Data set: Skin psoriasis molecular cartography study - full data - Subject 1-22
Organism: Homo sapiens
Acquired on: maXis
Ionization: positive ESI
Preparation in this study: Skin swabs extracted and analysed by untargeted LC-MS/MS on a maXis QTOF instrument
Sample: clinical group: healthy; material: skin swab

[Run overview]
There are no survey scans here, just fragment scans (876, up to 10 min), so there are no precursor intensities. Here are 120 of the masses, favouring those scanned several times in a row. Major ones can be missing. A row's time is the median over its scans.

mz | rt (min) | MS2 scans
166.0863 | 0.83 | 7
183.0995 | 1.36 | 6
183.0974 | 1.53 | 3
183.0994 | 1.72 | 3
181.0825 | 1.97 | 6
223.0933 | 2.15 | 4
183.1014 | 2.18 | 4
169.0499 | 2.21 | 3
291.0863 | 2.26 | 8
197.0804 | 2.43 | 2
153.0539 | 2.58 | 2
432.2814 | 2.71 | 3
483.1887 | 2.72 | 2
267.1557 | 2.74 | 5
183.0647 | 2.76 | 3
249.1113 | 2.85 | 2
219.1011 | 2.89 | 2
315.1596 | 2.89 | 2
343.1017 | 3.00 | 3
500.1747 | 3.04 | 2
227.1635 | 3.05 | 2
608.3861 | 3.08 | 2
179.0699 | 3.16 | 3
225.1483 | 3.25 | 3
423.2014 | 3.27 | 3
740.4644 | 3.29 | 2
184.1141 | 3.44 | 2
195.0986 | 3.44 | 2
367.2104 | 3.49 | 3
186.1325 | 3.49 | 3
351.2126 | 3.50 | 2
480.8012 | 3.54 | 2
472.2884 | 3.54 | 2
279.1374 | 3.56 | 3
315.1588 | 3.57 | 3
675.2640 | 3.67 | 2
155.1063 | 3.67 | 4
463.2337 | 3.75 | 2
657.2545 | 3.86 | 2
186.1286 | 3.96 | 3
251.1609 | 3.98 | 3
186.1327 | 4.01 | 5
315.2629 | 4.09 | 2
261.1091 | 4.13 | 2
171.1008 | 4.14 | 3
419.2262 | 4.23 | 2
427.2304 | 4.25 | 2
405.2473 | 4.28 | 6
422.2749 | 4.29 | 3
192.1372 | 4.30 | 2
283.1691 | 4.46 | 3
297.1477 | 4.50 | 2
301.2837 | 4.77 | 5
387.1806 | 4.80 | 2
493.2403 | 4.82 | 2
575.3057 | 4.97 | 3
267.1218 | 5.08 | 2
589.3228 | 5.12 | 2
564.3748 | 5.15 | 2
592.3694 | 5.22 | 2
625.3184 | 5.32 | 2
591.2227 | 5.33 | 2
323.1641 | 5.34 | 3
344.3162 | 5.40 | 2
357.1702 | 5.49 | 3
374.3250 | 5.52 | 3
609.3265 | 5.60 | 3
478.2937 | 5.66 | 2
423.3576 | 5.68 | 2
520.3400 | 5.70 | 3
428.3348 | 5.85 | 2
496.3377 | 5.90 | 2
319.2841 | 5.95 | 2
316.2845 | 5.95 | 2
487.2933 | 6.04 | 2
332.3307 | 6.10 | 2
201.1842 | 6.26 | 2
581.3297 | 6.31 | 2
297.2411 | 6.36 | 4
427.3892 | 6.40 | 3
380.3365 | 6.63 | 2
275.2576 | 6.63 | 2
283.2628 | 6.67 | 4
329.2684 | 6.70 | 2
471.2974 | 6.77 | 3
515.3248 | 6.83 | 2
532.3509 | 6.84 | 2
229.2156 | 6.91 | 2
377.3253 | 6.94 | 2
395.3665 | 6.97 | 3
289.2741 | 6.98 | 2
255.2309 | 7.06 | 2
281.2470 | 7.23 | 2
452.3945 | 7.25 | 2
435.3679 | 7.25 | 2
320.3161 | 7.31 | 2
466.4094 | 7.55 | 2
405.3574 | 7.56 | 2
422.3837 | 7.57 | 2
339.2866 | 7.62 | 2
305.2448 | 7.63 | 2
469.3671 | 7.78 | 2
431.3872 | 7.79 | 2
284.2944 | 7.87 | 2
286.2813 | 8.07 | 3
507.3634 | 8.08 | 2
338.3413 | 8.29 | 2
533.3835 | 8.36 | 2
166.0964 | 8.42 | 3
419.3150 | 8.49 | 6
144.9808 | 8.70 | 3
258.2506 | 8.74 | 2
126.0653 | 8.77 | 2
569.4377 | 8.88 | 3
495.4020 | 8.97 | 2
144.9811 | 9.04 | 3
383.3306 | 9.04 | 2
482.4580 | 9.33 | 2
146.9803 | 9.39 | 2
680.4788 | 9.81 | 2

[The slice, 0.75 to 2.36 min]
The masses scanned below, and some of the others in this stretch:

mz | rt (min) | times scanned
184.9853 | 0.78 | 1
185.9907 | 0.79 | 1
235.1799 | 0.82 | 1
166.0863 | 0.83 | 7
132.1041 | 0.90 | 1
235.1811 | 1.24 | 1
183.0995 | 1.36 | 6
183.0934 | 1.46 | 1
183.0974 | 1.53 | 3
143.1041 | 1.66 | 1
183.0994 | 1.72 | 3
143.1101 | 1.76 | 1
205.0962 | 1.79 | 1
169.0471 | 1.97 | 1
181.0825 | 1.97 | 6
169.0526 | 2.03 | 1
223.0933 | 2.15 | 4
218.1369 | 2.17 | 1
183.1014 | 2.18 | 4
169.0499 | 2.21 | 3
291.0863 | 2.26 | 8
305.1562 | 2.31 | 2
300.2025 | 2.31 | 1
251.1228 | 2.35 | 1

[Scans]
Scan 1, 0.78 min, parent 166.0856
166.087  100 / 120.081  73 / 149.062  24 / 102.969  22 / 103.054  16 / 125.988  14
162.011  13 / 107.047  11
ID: [M+H]+ of C9H11NO2, probably Phenylalanine, NC(Cc1ccccc1)C(=O)O. A better scan would help confirm this.
Ranked candidates for C9H11NO2 [M+H]+:
  Phenylalanine, NC(Cc1ccccc1)C(=O)O, p=0.81
  something else, p=0.19
Peak assignments:
  103.054 = C8H7+ loss of CH5NO2
  120.081 = C8H10N+ phenylalanine immonium
  166.087 = precursor

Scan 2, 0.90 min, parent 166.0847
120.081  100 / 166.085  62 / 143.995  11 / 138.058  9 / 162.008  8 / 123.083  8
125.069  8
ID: Tentative composition C9H12NO2+. A better scan would help confirm this.
Peak assignments:
  120.081 = C8H10N+ loss of CH2O2
  166.085 = precursor

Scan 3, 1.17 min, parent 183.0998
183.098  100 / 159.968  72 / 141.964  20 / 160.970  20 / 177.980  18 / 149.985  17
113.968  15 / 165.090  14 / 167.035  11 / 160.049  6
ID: Likely inorganic or metal-containing ion.

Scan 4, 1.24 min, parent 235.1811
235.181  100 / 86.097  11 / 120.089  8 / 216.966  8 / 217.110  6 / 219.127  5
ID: Tentative composition C14H23N2O+.

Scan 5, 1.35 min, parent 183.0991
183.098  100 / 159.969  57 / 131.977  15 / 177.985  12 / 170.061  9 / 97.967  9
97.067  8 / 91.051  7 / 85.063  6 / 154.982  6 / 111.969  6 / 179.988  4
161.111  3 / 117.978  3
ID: Tentative composition C6H11N6O+. A better scan would help confirm this.

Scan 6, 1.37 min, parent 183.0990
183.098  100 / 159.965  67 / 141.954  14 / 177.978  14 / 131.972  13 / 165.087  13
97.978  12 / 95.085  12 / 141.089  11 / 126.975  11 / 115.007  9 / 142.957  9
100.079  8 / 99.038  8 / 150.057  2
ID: Tentative composition C6H11N6O+. A better scan would help confirm this. Some main peaks are unassigned, so the spectrum may be mixed.

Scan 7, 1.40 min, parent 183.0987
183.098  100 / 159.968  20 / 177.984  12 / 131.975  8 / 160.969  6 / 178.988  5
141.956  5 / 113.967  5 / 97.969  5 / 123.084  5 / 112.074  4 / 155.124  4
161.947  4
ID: Tentative composition C6H11N6O+. A better scan would help confirm this.

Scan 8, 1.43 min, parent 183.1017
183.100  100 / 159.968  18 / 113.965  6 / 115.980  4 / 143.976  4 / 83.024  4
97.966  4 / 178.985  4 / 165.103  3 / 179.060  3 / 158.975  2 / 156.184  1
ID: Tentative composition C10H15O3+. A better scan would help confirm this.

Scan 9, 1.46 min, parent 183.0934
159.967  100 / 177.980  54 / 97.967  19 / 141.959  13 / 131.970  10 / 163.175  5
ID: Likely inorganic or metal-containing ion.

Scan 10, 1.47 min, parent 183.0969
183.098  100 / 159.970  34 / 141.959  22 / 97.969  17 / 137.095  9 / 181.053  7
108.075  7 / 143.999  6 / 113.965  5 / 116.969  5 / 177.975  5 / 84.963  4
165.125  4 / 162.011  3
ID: Likely inorganic or metal-containing ion.

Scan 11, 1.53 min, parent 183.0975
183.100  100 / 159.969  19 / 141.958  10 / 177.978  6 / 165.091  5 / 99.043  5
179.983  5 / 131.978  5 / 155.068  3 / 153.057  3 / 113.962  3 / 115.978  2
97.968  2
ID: Tentative composition C6H11N6O+. A better scan would help confirm this.

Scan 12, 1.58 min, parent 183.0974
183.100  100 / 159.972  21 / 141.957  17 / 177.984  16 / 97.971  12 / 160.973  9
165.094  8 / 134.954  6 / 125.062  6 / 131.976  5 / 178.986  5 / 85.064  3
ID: Likely inorganic or metal-containing ion.

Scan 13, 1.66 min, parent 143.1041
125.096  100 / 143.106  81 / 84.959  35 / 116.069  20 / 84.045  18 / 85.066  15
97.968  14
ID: No annotation.

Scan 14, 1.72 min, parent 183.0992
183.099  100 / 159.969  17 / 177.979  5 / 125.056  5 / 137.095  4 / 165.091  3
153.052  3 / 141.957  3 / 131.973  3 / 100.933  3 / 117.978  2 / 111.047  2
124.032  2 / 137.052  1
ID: Tentative composition C6H11N6O+. A better scan would help confirm this.

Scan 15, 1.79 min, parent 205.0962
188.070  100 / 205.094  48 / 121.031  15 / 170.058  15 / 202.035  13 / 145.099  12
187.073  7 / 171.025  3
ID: Ion C11H13N2O2+, likely [M+H]+ of C11H12N2O2; structure open.
Ranked candidates for C11H12N2O2 [M+H]+:
  5-(1-aminoethyl)-8-hydroxy-1H-quinolin-2-one, CC(N)c1ccc(O)c2[nH]c(=O)ccc12, p=0.12
  something else, p=0.88
Peak assignments:
  188.070 = C11H10NO2+ loss of NH3

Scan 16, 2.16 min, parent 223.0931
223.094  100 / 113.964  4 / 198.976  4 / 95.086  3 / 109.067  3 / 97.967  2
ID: Tentative composition C10H16NaO4+. A better scan would help confirm this.

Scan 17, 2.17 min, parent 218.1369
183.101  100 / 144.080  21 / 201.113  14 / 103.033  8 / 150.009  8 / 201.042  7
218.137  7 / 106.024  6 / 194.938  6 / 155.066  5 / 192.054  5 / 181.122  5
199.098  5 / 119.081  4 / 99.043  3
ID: Ion C10H20NO4+, likely [M+NH4]+ of C10H16O4; structure open. A better scan would help confirm this.
Ranked candidates for C10H16O4 [M+NH4]+:
  6,9-dioxo-decanoic acid, CC(=O)CCC(=O)CCCCC(=O)O, p=0.26
  2-[1-(carboxymethyl)cyclohexyl]acetic acid, O=C(O)CC1(CC(=O)O)CCCCC1, p=0.04
  something else, p=0.70
Peak assignments:
  183.101 = C10H15O3+ loss of H2O + NH3
  201.113 = C10H17O4+ loss of NH3
  218.137 = precursor

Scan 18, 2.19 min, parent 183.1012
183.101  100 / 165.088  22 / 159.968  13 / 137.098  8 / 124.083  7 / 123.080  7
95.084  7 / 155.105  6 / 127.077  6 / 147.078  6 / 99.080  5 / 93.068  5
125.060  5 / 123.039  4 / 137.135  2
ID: The ion is C10H15O3+. A better scan would help confirm this.

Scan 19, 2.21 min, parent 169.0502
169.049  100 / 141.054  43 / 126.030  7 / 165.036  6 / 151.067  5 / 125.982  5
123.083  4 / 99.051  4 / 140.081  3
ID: Tentatively 2,6-Dimethoxyquinone, COC1=CC(=O)C=C(OC)C1=O (C8H8O4, [M+H]+). Class: Organooxygen compounds. A better scan would help confirm this.
Ranked candidates for C8H8O4 [M+H]+:
  2,6-Dimethoxyquinone, COC1=CC(=O)C=C(OC)C1=O, p=0.66
  2,5-Dimethoxy-1,4-benzoquinone, COC1=CC(=O)C(OC)=CC1=O, p=0.07
  3,5-dimethoxycyclohexa-3,5-diene-1,2-dione, COC1=CC(=O)C(=O)C(OC)=C1, p=0.03
  4,5-dimethoxycyclohexa-3,5-diene-1,2-dione, COC1=CC(=O)C(=O)C=C1OC, p=0.03
  something else, p=0.21
Peak assignments:
  141.054 = C7H9O3+ loss of CO
  169.049 = precursor

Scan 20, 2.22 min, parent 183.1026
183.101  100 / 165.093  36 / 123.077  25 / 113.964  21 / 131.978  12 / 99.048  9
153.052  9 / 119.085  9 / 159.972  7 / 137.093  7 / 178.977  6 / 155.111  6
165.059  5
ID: The ion is C10H15O3+. A better scan would help confirm this.

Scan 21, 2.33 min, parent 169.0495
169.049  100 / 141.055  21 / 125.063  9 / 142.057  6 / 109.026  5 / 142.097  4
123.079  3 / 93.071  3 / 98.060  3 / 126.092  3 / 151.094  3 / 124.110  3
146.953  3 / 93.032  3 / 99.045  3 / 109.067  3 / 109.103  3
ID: Ion C8H9O4+, likely [M+H]+ of C8H8O4; structure open.

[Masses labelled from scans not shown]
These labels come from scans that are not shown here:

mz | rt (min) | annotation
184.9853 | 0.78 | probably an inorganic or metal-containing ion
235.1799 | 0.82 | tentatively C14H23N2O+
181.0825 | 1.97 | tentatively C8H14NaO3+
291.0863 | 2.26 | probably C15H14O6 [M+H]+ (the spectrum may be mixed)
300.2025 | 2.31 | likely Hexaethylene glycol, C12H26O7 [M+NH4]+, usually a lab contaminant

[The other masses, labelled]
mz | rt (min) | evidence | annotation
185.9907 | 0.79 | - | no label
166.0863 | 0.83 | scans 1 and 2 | likely Phenylalanine, C9H11NO2 [M+H]+
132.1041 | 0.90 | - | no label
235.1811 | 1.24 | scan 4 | tentatively C14H23N2O+
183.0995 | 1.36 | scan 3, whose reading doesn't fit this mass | no label
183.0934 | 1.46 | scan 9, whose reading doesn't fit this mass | no label
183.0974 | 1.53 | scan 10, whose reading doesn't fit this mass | no label
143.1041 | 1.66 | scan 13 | no label
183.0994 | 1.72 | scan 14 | tentatively C6H11N6O+
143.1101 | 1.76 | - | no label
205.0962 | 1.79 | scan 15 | probably C11H12N2O2 [M+H]+
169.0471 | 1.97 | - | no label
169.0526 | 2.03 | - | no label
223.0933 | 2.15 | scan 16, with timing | probably [M+Na]+ of the molecule that gives 218.1369 (C10H16O4)
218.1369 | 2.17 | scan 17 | probably C10H16O4 [M+NH4]+
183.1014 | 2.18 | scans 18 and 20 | probably C10H15O3+
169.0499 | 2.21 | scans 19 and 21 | tentatively 2,6-Dimethoxyquinone, C8H8O4 [M+H]+
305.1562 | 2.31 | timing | probably [M+Na]+ of the molecule that gives 300.2025 (likely Hexaethylene glycol), usually a lab contaminant
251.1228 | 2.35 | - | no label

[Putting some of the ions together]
- At 2.17 min, 2 masses probably come from one molecule, C10H16O4: 218.1369 [M+NH4]+ and 223.0933 [M+Na]+.
- At 2.31 min, 2 masses probably come from one molecule, likely Hexaethylene glycol (C12H26O7), usually a lab contaminant: 300.2025 [M+NH4]+ and 305.1562 [M+Na]+.